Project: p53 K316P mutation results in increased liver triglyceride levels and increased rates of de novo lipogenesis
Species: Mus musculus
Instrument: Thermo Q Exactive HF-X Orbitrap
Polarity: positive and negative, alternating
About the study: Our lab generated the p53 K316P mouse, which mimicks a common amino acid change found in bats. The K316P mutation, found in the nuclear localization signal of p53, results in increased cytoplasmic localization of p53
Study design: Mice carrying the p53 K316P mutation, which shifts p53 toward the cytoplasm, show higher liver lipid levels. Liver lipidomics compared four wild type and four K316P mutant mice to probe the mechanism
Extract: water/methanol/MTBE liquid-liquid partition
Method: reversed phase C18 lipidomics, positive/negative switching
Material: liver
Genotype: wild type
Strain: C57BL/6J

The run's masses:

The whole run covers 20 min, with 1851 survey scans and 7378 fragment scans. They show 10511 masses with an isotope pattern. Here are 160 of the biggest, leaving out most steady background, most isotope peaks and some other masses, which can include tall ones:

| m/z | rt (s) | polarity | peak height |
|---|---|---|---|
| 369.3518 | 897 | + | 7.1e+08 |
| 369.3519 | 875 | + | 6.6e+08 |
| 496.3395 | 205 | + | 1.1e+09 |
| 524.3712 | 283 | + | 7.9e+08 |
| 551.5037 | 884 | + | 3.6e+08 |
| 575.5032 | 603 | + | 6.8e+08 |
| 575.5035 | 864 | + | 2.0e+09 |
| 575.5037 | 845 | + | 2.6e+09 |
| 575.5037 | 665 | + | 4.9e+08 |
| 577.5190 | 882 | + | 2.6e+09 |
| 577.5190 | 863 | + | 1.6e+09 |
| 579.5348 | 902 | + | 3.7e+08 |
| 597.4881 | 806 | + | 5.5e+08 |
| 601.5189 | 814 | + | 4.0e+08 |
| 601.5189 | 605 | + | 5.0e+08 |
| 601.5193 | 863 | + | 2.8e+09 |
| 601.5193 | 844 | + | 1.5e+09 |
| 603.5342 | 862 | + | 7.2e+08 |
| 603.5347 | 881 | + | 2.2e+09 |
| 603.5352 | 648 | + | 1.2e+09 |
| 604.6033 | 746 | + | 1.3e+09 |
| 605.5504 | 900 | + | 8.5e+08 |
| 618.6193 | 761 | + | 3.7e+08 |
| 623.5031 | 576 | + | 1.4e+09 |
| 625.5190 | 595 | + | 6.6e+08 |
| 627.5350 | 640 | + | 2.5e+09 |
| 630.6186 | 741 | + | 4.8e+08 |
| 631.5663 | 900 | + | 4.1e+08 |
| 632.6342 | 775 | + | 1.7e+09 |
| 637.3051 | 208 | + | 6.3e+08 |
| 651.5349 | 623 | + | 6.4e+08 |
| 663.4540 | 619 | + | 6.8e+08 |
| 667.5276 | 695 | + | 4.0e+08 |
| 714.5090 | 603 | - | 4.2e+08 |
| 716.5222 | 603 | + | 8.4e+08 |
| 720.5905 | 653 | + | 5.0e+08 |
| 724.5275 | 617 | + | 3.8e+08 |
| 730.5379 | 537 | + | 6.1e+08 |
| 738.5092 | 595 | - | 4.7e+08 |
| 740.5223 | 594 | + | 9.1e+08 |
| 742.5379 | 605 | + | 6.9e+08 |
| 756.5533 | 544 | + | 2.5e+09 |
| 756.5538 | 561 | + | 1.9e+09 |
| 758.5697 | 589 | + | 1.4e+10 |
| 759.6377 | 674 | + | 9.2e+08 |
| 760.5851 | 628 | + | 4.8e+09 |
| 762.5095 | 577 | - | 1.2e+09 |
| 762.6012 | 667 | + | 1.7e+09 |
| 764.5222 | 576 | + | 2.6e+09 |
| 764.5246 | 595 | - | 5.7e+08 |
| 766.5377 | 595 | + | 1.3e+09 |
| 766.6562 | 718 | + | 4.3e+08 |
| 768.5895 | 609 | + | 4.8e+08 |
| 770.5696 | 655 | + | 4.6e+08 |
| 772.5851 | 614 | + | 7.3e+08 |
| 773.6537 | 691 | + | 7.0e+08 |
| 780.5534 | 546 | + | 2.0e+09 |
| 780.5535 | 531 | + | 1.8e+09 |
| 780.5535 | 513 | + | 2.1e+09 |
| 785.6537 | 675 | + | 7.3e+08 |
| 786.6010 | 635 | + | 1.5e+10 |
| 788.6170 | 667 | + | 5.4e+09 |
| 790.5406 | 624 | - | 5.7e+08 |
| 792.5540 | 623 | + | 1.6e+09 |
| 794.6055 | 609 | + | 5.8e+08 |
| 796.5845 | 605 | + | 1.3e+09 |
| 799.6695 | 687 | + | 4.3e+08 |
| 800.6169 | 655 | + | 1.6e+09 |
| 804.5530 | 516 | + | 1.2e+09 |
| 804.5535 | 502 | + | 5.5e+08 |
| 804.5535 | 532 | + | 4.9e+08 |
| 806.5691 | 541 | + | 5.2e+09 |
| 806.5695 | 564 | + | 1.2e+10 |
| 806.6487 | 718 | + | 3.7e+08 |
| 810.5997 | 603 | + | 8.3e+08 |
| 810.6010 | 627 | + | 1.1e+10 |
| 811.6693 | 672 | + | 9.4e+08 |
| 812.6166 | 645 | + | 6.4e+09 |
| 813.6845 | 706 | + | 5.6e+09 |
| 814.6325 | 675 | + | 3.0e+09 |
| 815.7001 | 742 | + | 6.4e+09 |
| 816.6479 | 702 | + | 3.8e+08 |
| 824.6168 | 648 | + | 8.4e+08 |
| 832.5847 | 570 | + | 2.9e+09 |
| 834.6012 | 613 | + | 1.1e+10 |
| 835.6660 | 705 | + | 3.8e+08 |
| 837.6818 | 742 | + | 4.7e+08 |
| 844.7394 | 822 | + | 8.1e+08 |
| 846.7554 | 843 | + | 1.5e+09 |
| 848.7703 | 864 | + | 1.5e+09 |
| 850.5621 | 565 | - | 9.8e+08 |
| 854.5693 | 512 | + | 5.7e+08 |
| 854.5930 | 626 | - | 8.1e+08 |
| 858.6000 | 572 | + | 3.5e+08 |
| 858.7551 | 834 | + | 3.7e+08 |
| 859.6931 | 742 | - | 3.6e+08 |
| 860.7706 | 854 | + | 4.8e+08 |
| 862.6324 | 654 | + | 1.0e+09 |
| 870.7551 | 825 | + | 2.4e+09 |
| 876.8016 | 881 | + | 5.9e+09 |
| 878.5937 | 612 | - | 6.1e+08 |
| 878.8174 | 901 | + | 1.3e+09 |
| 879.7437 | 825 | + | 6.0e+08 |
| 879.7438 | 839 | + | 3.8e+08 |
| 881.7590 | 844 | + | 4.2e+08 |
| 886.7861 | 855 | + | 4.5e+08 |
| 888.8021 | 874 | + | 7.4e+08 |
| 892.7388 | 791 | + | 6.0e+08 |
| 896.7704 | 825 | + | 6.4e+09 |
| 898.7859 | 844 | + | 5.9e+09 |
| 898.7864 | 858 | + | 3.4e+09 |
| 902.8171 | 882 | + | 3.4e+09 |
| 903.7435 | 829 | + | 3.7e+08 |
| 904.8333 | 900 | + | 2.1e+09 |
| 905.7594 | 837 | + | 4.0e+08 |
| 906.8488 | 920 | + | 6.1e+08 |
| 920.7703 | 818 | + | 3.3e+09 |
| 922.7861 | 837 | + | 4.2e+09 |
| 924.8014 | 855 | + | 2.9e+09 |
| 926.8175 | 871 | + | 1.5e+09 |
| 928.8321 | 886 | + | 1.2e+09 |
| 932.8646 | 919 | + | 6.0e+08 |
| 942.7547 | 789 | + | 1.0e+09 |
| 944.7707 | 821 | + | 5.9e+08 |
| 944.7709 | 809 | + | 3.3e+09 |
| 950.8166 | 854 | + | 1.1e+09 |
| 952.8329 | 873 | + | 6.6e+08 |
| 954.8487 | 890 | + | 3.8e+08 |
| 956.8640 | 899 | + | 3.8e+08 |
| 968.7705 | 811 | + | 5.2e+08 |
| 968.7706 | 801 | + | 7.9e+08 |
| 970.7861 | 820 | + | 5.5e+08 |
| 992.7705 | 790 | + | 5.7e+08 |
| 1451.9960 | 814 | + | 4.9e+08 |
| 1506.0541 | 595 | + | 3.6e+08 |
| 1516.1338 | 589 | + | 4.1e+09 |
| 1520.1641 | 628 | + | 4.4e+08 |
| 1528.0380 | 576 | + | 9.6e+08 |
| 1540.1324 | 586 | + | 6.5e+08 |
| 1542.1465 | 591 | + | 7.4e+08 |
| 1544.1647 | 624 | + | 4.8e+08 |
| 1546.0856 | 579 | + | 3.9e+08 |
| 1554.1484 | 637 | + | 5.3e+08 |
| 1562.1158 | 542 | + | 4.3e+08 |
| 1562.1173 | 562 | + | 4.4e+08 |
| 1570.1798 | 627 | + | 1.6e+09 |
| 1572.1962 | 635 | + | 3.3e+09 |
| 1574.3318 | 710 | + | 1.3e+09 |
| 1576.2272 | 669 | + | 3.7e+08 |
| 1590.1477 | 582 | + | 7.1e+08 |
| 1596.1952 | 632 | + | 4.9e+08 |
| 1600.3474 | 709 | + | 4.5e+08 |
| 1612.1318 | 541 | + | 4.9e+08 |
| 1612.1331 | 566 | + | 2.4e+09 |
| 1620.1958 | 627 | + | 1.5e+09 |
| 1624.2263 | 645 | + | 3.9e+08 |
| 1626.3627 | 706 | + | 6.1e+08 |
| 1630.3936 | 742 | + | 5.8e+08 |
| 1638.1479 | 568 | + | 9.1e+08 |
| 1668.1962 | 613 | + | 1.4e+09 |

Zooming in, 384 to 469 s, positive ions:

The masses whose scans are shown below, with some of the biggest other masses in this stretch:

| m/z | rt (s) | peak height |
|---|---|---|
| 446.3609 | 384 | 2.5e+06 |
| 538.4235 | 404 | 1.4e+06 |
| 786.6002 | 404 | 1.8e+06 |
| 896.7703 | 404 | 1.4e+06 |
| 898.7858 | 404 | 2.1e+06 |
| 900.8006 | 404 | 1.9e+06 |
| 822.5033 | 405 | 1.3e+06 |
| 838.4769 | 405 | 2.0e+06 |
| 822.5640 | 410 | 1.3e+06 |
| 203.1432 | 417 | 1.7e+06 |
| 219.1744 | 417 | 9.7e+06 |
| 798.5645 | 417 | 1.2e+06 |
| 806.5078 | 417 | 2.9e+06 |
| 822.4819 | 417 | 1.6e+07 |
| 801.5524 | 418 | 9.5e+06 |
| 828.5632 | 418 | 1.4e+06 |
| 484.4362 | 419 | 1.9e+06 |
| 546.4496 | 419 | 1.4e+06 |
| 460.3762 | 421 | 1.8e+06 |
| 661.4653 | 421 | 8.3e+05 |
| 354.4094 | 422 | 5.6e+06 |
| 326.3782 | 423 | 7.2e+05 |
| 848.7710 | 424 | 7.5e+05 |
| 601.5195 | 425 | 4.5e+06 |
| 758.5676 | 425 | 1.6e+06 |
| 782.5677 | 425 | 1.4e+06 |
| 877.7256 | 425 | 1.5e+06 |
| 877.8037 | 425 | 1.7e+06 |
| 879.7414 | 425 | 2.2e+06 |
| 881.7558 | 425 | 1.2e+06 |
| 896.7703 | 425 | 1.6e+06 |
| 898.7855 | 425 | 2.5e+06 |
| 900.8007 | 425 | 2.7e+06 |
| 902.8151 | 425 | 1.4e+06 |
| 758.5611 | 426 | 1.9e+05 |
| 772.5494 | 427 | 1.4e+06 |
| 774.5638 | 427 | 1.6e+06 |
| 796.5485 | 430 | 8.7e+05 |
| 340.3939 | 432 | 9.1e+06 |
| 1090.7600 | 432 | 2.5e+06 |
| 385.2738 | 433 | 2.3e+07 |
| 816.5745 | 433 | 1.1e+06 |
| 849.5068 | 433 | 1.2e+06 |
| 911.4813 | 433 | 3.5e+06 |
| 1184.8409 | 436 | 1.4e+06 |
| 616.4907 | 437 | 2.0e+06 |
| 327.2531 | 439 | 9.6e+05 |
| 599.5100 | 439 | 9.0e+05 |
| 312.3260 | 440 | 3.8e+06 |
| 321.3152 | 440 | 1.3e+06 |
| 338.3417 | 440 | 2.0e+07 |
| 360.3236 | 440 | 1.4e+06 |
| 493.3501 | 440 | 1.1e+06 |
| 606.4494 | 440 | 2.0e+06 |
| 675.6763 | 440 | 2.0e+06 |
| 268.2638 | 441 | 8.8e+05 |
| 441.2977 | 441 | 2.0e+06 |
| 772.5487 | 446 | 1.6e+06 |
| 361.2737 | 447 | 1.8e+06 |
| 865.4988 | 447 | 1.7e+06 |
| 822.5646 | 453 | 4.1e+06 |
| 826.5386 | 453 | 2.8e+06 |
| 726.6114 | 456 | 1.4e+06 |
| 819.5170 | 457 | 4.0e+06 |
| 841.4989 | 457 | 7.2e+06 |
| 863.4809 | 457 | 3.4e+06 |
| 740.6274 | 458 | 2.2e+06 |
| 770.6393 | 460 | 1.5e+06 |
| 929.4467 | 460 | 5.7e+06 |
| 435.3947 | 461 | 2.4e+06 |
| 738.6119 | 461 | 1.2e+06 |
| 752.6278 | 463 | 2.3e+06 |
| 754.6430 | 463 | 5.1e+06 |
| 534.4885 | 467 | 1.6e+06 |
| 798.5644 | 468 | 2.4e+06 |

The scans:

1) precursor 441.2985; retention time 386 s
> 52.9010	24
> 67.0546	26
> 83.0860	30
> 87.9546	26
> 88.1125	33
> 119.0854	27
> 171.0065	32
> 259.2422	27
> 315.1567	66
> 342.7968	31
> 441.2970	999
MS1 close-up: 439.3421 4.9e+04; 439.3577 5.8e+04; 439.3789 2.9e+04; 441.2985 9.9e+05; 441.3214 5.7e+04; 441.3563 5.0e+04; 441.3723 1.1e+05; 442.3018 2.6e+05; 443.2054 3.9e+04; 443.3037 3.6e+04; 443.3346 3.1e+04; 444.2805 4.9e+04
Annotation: Tentative composition C26H42NaO4+.
Possible structures for C26H42O4 [M+Na]+ (probability):
- Diisononyl phthalate, CC(C)CCCCCCOC(=O)c1ccccc1C(=O)OCCCCCCC(C)C (0.49)
- not listed (0.51)
Annotated peaks:
- 441.2970 C26H42NaO4+ (precursor)
- 315.1567 C17H24NaO4+ (C9H18 lost)
- 259.2422 C19H31+ (C7H11NaO4 lost)
- 119.0854 C9H11+
- 83.0860 C6H11+
- 67.0546 C5H7+

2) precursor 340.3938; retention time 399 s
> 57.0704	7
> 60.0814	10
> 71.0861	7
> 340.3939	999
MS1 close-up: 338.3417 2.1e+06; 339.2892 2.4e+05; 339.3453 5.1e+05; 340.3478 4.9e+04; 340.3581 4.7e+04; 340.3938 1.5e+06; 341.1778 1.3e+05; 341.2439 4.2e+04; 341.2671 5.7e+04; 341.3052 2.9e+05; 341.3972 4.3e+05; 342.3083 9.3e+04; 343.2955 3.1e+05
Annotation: Tentative composition C23H50N+. Class: Organonitrogen compounds.
Possible structures for C23H50N [M]+ (probability):
- Eicosyltrimethylammonium, CCCCCCCCCCCCCCCCCCCC[N+](C)(C)C (0.11)
- icosan-9-yl(trimethyl)azanium, CCCCCCCCCCCC(CCCCCCCC)[N+](C)(C)C (0.06)
- icosan-10-yl(trimethyl)azanium, CCCCCCCCCCC(CCCCCCCCC)[N+](C)(C)C (0.05)
- icosan-4-yl(trimethyl)azanium, CCCCCCCCCCCCCCCCC(CCC)[N+](C)(C)C (0.03)
- not listed (0.75)
Annotated peaks:
- 340.3939 C23H50N+ (precursor)
- 71.0861 C5H11+
- 60.0814 C3H10N+
- 57.0704 C4H9+

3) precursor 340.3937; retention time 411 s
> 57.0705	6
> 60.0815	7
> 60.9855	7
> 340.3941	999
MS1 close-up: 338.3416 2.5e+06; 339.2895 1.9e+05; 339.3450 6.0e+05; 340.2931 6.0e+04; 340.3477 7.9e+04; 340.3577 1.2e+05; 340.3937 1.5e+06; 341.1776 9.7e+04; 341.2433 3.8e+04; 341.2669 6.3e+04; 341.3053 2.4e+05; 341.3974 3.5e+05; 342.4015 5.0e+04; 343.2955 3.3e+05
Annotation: Tentative composition C23H50N+.
Annotated peaks:
- 340.3941 C23H50N+ (precursor)
- 60.0815 C3H10N+
- 57.0705 C4H9+

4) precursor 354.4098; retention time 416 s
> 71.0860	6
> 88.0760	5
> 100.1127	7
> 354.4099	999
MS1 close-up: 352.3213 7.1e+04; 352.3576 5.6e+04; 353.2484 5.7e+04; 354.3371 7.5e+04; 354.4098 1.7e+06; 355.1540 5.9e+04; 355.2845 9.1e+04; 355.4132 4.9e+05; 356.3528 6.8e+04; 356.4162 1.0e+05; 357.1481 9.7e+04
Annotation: Ion formula C24H52N+; adduct and structure open. Class: Organonitrogen compounds.
Annotated peaks:
- 354.4099 C24H52N+ (precursor)
- 100.1127 C6H14N+
- 71.0860 C5H11+

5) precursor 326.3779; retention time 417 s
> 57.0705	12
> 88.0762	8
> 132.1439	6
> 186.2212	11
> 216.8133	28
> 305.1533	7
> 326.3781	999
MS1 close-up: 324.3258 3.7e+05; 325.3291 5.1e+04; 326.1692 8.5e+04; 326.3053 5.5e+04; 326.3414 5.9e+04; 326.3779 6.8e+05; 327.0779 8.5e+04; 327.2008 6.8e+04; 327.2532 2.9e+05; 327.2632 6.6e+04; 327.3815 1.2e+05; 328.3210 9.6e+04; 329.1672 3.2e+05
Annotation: Tentative composition C22H48N+.

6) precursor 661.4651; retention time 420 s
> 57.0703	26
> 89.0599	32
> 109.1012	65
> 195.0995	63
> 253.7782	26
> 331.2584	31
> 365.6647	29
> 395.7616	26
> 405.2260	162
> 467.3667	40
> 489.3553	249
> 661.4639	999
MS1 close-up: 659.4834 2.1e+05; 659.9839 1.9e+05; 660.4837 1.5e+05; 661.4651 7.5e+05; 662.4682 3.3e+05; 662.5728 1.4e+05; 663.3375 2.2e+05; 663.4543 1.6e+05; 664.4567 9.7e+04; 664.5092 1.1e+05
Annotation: Tentative composition C37H66NaO8+.
Annotated peaks:
- 661.4639 C37H66NaO8+ (precursor)
- 489.3553 C28H50NaO5+ (C9H16O3 lost)
- 405.2260 C21H34NaO6+
- 195.0995 C9H16NaO3+
- 109.1012 C8H13+
- 57.0703 C4H9+

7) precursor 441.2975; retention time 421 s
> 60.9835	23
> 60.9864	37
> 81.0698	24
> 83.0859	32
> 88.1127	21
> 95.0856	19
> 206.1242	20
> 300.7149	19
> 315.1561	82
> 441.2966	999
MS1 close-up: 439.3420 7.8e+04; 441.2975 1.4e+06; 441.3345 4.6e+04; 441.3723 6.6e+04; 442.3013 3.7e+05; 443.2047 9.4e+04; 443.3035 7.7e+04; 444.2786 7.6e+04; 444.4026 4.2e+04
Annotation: Tentative composition C26H42NaO4+.

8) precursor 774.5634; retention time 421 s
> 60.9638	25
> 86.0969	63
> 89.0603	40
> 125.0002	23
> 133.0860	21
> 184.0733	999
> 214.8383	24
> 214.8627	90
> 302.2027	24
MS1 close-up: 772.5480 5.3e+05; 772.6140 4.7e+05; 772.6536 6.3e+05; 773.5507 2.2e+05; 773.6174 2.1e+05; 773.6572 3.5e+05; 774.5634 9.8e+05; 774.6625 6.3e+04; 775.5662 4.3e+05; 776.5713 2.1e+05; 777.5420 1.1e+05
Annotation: Likely formula C42H80NO9P ([M+H]+, ion C42H81NO9P+). Class: Glycerophospholipids.
Annotated peaks:
- 184.0733 C5H15NO4P+
- 86.0969 C5H12N+

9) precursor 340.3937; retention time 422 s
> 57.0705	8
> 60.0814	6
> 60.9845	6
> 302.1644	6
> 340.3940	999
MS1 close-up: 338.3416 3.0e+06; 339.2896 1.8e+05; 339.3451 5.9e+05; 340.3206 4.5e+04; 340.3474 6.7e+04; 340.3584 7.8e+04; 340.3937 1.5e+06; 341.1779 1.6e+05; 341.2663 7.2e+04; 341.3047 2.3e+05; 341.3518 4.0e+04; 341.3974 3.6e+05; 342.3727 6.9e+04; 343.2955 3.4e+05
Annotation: Tentative composition C23H50N+.
Annotated peaks:
- 340.3940 C23H50N+ (precursor)
- 60.0814 C3H10N+
- 57.0705 C4H9+

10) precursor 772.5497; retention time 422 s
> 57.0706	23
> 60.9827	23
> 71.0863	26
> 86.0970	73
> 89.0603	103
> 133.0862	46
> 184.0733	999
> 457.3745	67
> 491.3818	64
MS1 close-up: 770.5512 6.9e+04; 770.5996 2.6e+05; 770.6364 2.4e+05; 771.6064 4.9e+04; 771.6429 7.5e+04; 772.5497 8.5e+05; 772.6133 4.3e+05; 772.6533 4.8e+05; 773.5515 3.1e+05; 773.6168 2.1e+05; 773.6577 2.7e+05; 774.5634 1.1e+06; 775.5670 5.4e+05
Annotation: Likely the lipid PC 34:3;O (C42H78NO9P, [M+H]+). A better scan would help confirm this. The spectrum may be mixed.
Annotated peaks:
- 184.0733 C5H15NO4P+
- 86.0970 C5H12N+

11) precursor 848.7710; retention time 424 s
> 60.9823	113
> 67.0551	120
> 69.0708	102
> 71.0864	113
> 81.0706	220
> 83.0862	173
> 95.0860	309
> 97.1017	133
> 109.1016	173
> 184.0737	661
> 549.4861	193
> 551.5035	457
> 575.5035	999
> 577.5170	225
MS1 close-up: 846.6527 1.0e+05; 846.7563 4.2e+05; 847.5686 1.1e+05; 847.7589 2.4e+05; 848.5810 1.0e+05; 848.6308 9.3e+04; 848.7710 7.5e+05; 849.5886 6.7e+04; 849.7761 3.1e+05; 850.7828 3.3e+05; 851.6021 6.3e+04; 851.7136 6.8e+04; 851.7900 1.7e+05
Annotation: Lipid: TG 50:2 (C53H98O6, [M+NH4]+). Sum composition; the individual chains are not resolved.
Annotated peaks:
- 575.5035 C37H67O4+
- 551.5035 C35H67O4+
- 109.1016 C8H13+
- 97.1017 C7H13+
- 95.0860 C7H11+
- 83.0862 C6H11+
- 81.0706 C6H9+
- 71.0864 C5H11+
- 69.0708 C5H9+
- 67.0551 C5H7+

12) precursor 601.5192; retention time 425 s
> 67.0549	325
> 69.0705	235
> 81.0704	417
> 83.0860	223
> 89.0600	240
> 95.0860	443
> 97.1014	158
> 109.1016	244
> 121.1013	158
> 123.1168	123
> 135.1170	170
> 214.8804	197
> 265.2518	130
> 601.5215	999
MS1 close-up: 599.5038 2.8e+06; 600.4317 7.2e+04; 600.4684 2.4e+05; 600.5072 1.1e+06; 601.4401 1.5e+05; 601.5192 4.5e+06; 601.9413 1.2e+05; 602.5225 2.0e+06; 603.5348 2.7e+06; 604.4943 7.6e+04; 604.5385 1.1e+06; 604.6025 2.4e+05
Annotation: Likely formula C39H70O5 ([M+H-H2O]+, ion C39H69O4+). Class: Glycerolipids.
Annotated peaks:
- 601.5215 C39H69O4+ (precursor)
- 135.1170 C10H15+
- 123.1168 C9H15+
- 121.1013 C9H13+
- 109.1016 C8H13+
- 97.1014 C7H13+
- 95.0860 C7H11+
- 83.0860 C6H11+
- 81.0704 C6H9+
- 69.0705 C5H9+
- 67.0549 C5H7+

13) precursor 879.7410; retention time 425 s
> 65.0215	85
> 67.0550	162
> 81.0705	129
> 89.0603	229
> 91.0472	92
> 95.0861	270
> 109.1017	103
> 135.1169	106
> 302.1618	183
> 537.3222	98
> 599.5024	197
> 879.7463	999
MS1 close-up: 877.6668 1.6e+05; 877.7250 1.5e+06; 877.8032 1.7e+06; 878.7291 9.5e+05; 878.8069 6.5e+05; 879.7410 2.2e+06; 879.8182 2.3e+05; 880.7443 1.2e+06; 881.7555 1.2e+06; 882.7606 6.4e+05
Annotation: Tentative composition C57H99O6+.
Annotated peaks:
- 879.7463 C57H99O6+ (precursor)
- 135.1169 C10H15+
- 109.1017 C8H13+
- 95.0861 C7H11+
- 81.0705 C6H9+
- 67.0550 C5H7+

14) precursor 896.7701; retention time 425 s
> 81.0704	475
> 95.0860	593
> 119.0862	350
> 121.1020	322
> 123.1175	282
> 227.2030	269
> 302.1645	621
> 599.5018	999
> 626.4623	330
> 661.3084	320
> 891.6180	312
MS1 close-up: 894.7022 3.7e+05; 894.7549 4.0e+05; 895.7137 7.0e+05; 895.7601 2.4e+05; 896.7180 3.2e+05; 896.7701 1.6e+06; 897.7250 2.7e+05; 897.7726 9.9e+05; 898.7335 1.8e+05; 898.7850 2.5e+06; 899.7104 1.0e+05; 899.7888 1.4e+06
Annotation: Tentative composition C57H102NO6+.

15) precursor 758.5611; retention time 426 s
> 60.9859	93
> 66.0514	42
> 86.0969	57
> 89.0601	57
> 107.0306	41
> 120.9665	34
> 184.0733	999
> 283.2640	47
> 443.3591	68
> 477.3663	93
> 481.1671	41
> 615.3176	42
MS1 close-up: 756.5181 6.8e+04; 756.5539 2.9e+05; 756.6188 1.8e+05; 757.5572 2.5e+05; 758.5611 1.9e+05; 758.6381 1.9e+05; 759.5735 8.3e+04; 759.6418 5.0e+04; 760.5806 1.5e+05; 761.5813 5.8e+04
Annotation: A weak lead: PC 34:3, C42H78NO8P, [M+H]+. What was isolated is the M+2 isotope of that ion. The spectrum may be mixed.

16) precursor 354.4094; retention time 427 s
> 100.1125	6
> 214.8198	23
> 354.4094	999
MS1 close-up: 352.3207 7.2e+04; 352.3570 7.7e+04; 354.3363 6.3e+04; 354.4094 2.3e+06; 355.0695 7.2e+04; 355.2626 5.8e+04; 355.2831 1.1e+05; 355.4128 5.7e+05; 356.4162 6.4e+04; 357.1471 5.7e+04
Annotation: Ion formula C24H52N+; adduct and structure open. A better scan would help confirm this.

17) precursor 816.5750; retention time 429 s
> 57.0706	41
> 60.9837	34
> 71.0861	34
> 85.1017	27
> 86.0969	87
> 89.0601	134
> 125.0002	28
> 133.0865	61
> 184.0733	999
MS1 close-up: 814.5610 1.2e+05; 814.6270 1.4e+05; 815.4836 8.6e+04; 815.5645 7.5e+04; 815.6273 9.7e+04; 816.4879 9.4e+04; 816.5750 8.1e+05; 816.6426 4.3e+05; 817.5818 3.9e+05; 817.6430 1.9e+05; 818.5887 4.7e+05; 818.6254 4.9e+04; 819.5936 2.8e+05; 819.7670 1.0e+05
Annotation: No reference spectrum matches. Formula: undetermined. By mass alone: 133.0865 C6H13O3+, 89.0601 C4H9O2+, 86.0969 C5H12N+.

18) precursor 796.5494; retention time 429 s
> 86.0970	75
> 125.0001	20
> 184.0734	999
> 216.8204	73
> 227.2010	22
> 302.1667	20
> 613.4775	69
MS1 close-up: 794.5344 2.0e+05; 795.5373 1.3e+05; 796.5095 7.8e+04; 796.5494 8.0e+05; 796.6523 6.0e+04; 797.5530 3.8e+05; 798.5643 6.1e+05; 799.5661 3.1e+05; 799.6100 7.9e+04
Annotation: Appears at about the same time as scan 8, and together they fit one molecule, C42H80NO9P, as [M+H]+ there and [M+Na]+ here. That would make the ion C42H80NNaO9P+.
Annotated peaks:
- 613.4775 C39H66O3P+
- 86.0970 C5H12N+

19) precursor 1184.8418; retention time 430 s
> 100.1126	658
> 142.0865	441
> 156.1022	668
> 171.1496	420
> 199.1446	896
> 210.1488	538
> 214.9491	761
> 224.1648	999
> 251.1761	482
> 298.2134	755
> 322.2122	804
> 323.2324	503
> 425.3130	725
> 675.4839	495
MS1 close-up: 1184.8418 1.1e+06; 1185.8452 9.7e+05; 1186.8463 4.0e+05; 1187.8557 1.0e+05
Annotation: Tentatively CC=CCC(C)C=C1C(=O)NC(CC)C(=O)N(C)CC(=O)N(C)C(CC(C)C)C(=O)NC(C(C)C)C(=O)N(C)C(CC(C)C)C(=O)NC(C)C(=O)NC(C)C(=O)N(C)C(CC(C)C)C(=O)N(C)C(CC(C)C)C(=O)N(C)C(C(C)C)C(=O)N1C or a related isomer (C62H109N11O11, [M+H]+).
Possible structures (probability):
- CC=CCC(C)C=C1C(=O)NC(CC)C(=O)N(C)CC(=O)N(C)C(CC(C)C)C(=O)NC(C(C)C)C(=O)N(C)C(CC(C)C)C(=O)NC(C)C(=O)NC(C)C(=O)N(C)C(CC(C)C)C(=O)N(C)C(CC(C)C)C(=O)N(C)C(C(C)C)C(=O)N1C as [M+H]+ (0.21)
- CC=CCC(C)C1CC(C)C2C(=O)N(C)C1C(=O)NC(CC)C(=O)N(C)CC(=O)N(C)C(CC(C)C)C(=O)NC(C(C)C)C(=O)N(C)C(CC(C)C)C(=O)NC(C)C(=O)NC(C)C(=O)N(C)C(CC(C)C)C(=O)N(C)C(CC(C)C)C(=O)N2C as [M+H]+ (0.05)
- Isocyclosporin A, CC=CCC(C)C1OC(=O)C(C(C)C)N(C)C(=O)C(CC(C)C)N(C)C(=O)C(CC(C)C)N(C)C(=O)C(C)NC(=O)C(C)NC(=O)C(CC(C)C)N(C)C(=O)C(C(C)C)NC(=O)C(CC(C)C)N(C)C(=O)CN(C)C(=O)C(CC)NC(=O)C1NC as [M+H-H2O]+ (0.03)
- not listed (0.71)
Annotated peaks:
- 323.2324 C14H27N8O+
- 298.2134 C15H28N3O3+
- 251.1761 C14H23N2O2+
- 224.1648 C13H22NO2+
- 210.1488 C12H20NO2+
- 199.1446 C10H19N2O2+
- 171.1496 C9H19N2O+
- 156.1022 C8H14NO2+
- 142.0865 C7H12NO2+
- 100.1126 C6H14N+

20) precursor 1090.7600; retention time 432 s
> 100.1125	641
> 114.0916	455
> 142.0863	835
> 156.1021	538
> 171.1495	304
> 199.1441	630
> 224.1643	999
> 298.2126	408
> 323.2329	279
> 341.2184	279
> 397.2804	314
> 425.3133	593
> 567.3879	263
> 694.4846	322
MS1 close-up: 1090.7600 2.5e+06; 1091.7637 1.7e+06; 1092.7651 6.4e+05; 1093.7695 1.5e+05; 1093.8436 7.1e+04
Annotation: Likely formula C55H99N11O11 ([M+H]+, ion C55H100N11O11+).
Possible structures for C55H99N11O11 [M+H]+ (probability):
- CCC1NC(=O)CN(C)C(=O)C(C(C)C)N(C)C(=O)C(CC(C)C)N(C)C(=O)C(CC(C)C)N(C)C(=O)C(C)NC(=O)C(C)NC(=O)C(CC(C)C)N(C)C(=O)C(C(C)C)NC(=O)C(CC(C)C)N(C)C(=O)CN(C)C1=O (0.17)
- not listed (0.83)
Annotated peaks:
- 298.2126 C15H28N3O3+
- 199.1441 C10H19N2O2+
- 171.1495 C9H19N2O+
- 156.1021 C8H14NO2+
- 142.0863 C7H12NO2+
- 114.0916 C6H12NO+
- 100.1125 C6H14N+

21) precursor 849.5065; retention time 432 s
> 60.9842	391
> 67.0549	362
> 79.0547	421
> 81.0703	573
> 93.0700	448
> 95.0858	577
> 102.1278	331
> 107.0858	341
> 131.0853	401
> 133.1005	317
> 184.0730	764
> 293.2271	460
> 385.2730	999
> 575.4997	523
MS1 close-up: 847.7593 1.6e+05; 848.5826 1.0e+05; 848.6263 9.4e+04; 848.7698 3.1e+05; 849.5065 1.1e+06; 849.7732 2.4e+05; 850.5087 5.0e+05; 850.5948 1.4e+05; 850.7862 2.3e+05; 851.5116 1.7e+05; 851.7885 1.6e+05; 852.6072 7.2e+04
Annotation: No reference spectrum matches. Formula: undetermined. By mass alone: 131.0853 C10H11+, 107.0858 C8H11+, 102.1278 C6H16N+, 95.0858 C7H11+, 93.0700 C7H9+, 81.0703 C6H9+, 79.0547 C6H7+, 67.0549 C5H7+.

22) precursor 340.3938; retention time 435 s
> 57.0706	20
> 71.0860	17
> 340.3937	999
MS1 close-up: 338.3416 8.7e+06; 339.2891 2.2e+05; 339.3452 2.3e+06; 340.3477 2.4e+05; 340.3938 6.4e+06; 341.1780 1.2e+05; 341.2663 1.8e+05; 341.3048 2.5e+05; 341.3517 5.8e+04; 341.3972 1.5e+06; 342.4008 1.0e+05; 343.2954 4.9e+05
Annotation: Tentative composition C23H50N+. Class: Organonitrogen compounds.
Annotated peaks:
- 340.3937 C23H50N+ (precursor)
- 71.0860 C5H11+
- 57.0706 C4H9+

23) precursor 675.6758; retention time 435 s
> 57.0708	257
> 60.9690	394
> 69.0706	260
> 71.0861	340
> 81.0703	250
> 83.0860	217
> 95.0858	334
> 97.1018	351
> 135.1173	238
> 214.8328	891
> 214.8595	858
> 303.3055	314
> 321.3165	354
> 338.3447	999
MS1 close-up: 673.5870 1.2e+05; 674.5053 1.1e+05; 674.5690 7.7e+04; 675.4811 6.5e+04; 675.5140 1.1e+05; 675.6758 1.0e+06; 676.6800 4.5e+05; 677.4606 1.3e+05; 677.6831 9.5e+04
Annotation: Ion formula C44H87N2O2+; adduct and structure open. A better scan would help confirm this.

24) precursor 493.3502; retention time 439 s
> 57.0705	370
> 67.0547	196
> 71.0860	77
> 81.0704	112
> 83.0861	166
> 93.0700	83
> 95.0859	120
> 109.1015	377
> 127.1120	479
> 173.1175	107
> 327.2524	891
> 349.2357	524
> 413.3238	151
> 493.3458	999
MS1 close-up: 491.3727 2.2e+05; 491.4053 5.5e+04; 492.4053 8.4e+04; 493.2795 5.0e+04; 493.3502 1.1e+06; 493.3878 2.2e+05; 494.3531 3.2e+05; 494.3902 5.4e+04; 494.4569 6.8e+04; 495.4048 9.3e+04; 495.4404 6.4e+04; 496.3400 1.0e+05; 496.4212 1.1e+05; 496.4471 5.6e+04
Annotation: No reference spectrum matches. Tentative formulas, best first: C27H50NaO6+ 0.09. By mass alone: 109.1015 C8H13+, 95.0859 C7H11+, 93.0700 C7H9+, 83.0861 C6H11+, 81.0704 C6H9+, 71.0860 C5H11+, 67.0547 C5H7+, 57.0705 C4H9+.

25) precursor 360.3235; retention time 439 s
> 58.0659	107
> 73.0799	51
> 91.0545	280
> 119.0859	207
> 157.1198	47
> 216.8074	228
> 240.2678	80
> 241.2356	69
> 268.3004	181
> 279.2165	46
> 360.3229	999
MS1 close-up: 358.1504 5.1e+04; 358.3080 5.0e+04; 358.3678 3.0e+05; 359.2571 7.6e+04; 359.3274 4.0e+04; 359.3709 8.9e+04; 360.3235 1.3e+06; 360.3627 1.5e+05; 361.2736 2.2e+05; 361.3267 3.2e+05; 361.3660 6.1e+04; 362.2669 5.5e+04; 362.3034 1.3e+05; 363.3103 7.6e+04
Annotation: A weak lead: FA 22:1 amide, C22H43NO, [M+Na]+. This ion alone may not settle the call.
Annotated peaks:
- 360.3229 C22H43NNaO+ (precursor)
- 268.3004 C18H38N+ (C4H5NaO lost)
- 119.0859 C9H11+
- 91.0545 C7H7+
- 58.0659 C3H8N+

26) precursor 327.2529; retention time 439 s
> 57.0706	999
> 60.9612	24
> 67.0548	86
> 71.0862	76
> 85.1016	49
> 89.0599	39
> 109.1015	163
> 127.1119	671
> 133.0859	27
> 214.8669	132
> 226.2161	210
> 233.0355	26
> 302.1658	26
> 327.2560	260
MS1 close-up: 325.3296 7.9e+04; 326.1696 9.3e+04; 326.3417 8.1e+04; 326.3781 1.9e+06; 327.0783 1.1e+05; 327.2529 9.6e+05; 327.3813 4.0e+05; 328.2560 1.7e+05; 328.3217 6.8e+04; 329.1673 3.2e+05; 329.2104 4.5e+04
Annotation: Tentative composition C19H35O4+.
Annotated peaks:
- 327.2560 C19H35O4+ (precursor)
- 127.1119 C8H15O+
- 109.1015 C8H13+
- 85.1016 C6H13+
- 71.0862 C5H11+
- 67.0548 C5H7+
- 57.0706 C4H9+

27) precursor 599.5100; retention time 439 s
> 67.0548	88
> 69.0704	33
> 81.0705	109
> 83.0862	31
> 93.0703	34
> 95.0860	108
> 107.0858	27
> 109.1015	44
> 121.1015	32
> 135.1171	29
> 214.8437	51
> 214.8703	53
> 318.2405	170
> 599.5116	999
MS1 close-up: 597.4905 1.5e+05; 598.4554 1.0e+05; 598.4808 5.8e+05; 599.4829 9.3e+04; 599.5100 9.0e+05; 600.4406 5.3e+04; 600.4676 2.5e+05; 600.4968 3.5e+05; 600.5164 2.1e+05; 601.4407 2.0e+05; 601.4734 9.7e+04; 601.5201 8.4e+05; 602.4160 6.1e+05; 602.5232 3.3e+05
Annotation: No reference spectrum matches. Formula: undetermined. By mass alone: 135.1171 C10H15+, 121.1015 C9H13+, 109.1015 C8H13+, 107.0858 C8H11+, 95.0860 C7H11+, 93.0703 C7H9+, 83.0862 C6H11+, 81.0705 C6H9+, 69.0704 C5H9+, 67.0548 C5H7+.

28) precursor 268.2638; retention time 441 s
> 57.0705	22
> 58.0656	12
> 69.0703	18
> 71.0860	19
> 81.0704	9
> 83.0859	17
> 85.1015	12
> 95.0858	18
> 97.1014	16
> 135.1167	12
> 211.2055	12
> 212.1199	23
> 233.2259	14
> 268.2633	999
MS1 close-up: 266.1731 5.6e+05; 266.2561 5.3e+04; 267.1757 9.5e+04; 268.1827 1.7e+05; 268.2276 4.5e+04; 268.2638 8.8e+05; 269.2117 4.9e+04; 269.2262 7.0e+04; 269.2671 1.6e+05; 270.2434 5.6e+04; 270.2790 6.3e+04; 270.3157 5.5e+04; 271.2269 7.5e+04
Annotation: Ion formula C17H34NO+; adduct and structure open.
Annotated peaks:
- 268.2633 C17H34NO+ (precursor)
- 211.2055 C14H27O+ (C3H7N lost)
- 135.1167 C10H15+
- 97.1014 C7H13+ (C10H21NO lost)
- 95.0858 C7H11+ (C10H23NO lost)
- 85.1015 C6H13+ (C11H21NO lost)
- 83.0859 C6H11+ (C11H23NO lost)
- 81.0704 C6H9+ (C11H25NO lost)
- 71.0860 C5H11+ (C12H23NO lost)
- 69.0703 C5H9+ (C12H25NO lost)
- 58.0656 C3H8N+
- 57.0705 C4H9+

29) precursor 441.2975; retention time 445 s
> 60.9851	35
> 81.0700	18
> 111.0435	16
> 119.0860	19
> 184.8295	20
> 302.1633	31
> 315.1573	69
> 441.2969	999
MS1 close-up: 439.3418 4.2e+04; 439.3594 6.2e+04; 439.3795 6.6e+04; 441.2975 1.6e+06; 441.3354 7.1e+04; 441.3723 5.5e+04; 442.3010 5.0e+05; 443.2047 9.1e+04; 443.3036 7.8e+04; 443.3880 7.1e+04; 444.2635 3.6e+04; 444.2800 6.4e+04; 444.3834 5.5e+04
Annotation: Likely formula C26H42O4 ([M+Na]+, ion C26H42NaO4+). Class: Benzene and substituted derivatives.
Annotated peaks:
- 441.2969 C26H42NaO4+ (precursor)
- 315.1573 C17H24NaO4+ (C9H18 lost)
- 119.0860 C9H11+
- 111.0435 C6H7O2+
- 81.0700 C6H9+

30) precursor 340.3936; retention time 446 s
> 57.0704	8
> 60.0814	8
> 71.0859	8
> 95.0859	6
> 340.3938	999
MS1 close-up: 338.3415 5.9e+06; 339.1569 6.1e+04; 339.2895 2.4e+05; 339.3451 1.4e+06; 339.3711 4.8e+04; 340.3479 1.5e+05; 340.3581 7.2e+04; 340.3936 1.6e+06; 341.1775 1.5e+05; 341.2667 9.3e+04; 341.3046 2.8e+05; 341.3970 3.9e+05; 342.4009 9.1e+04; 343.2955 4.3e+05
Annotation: Tentative composition C23H50N+.
Annotated peaks:
- 340.3938 C23H50N+ (precursor)
- 71.0859 C5H11+
- 60.0814 C3H10N+
- 57.0704 C4H9+

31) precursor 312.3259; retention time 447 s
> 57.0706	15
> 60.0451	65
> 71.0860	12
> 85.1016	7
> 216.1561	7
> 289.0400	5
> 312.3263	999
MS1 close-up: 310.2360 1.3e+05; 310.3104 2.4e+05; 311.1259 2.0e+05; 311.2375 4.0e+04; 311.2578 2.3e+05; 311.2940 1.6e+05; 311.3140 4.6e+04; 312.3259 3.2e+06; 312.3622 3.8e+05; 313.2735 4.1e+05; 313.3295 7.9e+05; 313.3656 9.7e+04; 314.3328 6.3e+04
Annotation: Tentatively N-octadecylacetamide, CCCCCCCCCCCCCCCCCCNC(C)=O or a related isomer (C20H41NO, [M+H]+).
Annotated peaks:
- 312.3263 C20H42NO+ (precursor)
- 85.1016 C6H13+
- 71.0860 C5H11+
- 60.0451 C2H6NO+
- 57.0706 C4H9+

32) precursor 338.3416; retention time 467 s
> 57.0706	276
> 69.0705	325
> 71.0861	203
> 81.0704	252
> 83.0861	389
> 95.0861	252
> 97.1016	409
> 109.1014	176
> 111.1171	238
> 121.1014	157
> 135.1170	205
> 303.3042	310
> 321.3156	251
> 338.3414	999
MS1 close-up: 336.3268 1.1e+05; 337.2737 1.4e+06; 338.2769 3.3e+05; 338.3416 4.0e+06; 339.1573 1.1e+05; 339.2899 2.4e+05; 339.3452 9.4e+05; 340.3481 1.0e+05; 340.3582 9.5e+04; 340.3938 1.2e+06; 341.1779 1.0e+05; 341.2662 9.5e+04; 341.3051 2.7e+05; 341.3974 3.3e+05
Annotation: This mass peaks at the same time as that of scan 25, and together they fit one molecule, C22H43NO, as [M+Na]+ there and [M+H]+ here. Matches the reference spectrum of FA 22:1 amide: C22H43NO, ion [M+H]+. The chain is known only by its carbons and double bonds.
Annotated peaks:
- 338.3414 C22H44NO+ (precursor)
- 321.3156 C22H41O+ (NH3 lost)
- 135.1170 C10H15+
- 121.1014 C9H13+
- 111.1171 C8H15+
- 109.1014 C8H13+
- 97.1016 C7H13+
- 95.0861 C7H11+
- 83.0861 C6H11+
- 81.0704 C6H9+
- 71.0861 C5H11+
- 69.0705 C5H9+
- 57.0706 C4H9+

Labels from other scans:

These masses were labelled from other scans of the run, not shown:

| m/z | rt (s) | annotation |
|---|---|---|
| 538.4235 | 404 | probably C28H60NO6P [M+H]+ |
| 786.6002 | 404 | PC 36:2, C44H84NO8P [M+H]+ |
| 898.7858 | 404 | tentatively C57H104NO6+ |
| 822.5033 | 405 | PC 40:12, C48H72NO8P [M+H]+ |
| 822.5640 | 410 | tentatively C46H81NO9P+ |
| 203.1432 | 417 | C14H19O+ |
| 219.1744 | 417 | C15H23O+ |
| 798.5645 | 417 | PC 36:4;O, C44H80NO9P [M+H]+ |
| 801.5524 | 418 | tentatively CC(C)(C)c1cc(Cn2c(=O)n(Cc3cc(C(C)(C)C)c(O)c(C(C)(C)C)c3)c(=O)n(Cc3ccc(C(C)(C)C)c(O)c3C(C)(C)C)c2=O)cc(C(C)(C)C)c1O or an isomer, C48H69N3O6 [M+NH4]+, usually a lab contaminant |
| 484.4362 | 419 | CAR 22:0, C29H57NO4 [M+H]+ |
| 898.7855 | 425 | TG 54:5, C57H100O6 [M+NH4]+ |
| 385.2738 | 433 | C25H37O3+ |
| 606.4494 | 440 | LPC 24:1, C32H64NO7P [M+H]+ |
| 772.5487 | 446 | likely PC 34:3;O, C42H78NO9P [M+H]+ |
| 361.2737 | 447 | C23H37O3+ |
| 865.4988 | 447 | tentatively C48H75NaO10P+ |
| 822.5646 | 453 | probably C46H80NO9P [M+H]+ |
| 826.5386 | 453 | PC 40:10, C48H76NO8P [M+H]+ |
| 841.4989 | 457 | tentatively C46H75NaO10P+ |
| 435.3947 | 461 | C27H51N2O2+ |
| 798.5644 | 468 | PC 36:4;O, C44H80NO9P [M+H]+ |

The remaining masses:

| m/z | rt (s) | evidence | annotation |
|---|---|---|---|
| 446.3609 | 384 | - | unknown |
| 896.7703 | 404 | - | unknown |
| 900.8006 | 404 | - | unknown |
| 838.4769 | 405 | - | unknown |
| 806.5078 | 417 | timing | probably [M+Na]+ of the molecule that gives 801.5524 (C48H69N3O6), usually a lab contaminant |
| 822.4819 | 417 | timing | probably [M+K]+ of the molecule that gives 801.5524 (C48H69N3O6), usually a lab contaminant |
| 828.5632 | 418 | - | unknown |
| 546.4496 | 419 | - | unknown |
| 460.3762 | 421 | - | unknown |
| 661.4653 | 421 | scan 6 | tentatively C37H66NaO8+ |
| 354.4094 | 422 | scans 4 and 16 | C24H52N+ |
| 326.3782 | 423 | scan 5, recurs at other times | tentatively C22H48N+ (perhaps background, or a peak's tail) |
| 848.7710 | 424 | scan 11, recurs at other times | TG 50:2, C53H98O6 [M+NH4]+ (perhaps background, or a peak's tail) |
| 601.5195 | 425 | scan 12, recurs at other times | probably C39H70O5 [M+H-H2O]+ (perhaps background, or a peak's tail) |
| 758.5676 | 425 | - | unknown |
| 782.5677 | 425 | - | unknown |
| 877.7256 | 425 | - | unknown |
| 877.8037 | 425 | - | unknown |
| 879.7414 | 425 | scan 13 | tentatively C57H99O6+ |
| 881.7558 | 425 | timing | probably [M+H]+ of the molecule that gives 898.7855 (TG 54:5) |
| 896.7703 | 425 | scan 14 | tentatively C57H102NO6+ |
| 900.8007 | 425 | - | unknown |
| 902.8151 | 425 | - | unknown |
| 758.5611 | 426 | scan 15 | perhaps an isotope peak of C42H79NO8P+ |
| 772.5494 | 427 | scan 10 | likely PC 34:3;O, C42H78NO9P [M+H]+ (the spectrum may be mixed) |
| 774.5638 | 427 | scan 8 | probably C42H80NO9P [M+H]+ |
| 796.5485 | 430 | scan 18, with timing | probably [M+Na]+ of the molecule that gives 774.5638 (C42H80NO9P) |
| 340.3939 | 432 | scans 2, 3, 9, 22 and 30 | tentatively C23H50N+ |
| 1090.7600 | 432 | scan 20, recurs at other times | probably C55H99N11O11 [M+H]+ (perhaps background, or a peak's tail) |
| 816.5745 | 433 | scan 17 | unknown |
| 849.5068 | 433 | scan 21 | unknown |
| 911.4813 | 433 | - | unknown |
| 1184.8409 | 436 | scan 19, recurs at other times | tentatively CC=CCC(C)C=C1C(=O)NC(CC)C(=O)N(C)CC(=O)N(C)C(CC(C)C)C(=O)NC(C(C)C)C(=O)N(C)C(CC(C)C)C(=O)NC(C)C(=O)NC(C)C(=O)N(C)C(CC(C)C)C(=O)N(C)C(CC(C)C)C(=O)N(C)C(C(C)C)C(=O)N1C or an isomer, C62H109N11O11 [M+H]+ (perhaps background, or a peak's tail) |
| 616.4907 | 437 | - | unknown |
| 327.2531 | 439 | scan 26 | tentatively C19H35O4+ |
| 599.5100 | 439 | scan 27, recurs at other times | unknown (perhaps background, or a peak's tail) |
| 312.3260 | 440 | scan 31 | tentatively N-octadecylacetamide or an isomer, C20H41NO [M+H]+ |
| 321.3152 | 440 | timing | probably [M+H-NH3]+ of the molecule that gives 338.3417 (putatively FA 22:1 amide), usually a lab contaminant |
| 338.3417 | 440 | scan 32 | putatively FA 22:1 amide, C22H43NO [M+H]+, usually a lab contaminant |
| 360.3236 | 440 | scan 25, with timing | probably [M+Na]+ of the molecule that gives 338.3417 (putatively FA 22:1 amide), usually a lab contaminant |
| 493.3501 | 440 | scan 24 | unknown |
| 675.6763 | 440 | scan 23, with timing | probably [2M+H]+ of the molecule that gives 338.3417 (putatively FA 22:1 amide), usually a lab contaminant |
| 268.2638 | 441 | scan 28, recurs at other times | C17H34NO+ (perhaps background, or a peak's tail) |
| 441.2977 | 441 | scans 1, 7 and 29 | probably C26H42O4 [M+Na]+ |
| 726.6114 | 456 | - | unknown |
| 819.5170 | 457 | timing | probably [M+H]+ of the molecule that gives 841.4989 (tentatively C46H75O10P) |
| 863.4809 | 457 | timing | probably [M+2Na-H]+ of the molecule that gives 841.4989 (tentatively C46H75O10P) |
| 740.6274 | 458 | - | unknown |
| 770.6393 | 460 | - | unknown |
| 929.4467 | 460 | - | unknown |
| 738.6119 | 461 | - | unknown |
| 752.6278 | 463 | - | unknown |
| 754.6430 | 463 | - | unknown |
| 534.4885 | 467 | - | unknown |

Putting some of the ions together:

- At 418 s, 3 masses probably come from one molecule, tentatively CC(C)(C)c1cc(Cn2c(=O)n(Cc3cc(C(C)(C)C)c(O)c(C(C)(C)C)c3)c(=O)n(Cc3ccc(C(C)(C)C)c(O)c3C(C)(C)C)c2=O)cc(C(C)(C)C)c1O or an isomer (C48H69N3O6), usually a lab contaminant: 801.5524 [M+NH4]+, 806.5078 [M+Na]+ and 822.4819 [M+K]+.
- At 425 s, 2 masses probably come from one molecule, TG 54:5 (C57H100O6): 898.7855 [M+NH4]+ and 881.7558 [M+H]+.
- At 427 s, 2 masses probably come from one molecule, C42H80NO9P: 774.5638 [M+H]+ and 796.5485 [M+Na]+.
- At 440 s, 4 masses probably come from one molecule, putatively FA 22:1 amide (C22H43NO), usually a lab contaminant: 338.3417 [M+H]+, 360.3236 [M+Na]+, 675.6763 [2M+H]+ and 321.3152 [M+H-NH3]+.
- At 457 s, 3 masses probably come from one molecule, C46H75O10P: 841.4989 [M+Na]+, 819.5170 [M+H]+ and 863.4809 [M+2Na-H]+.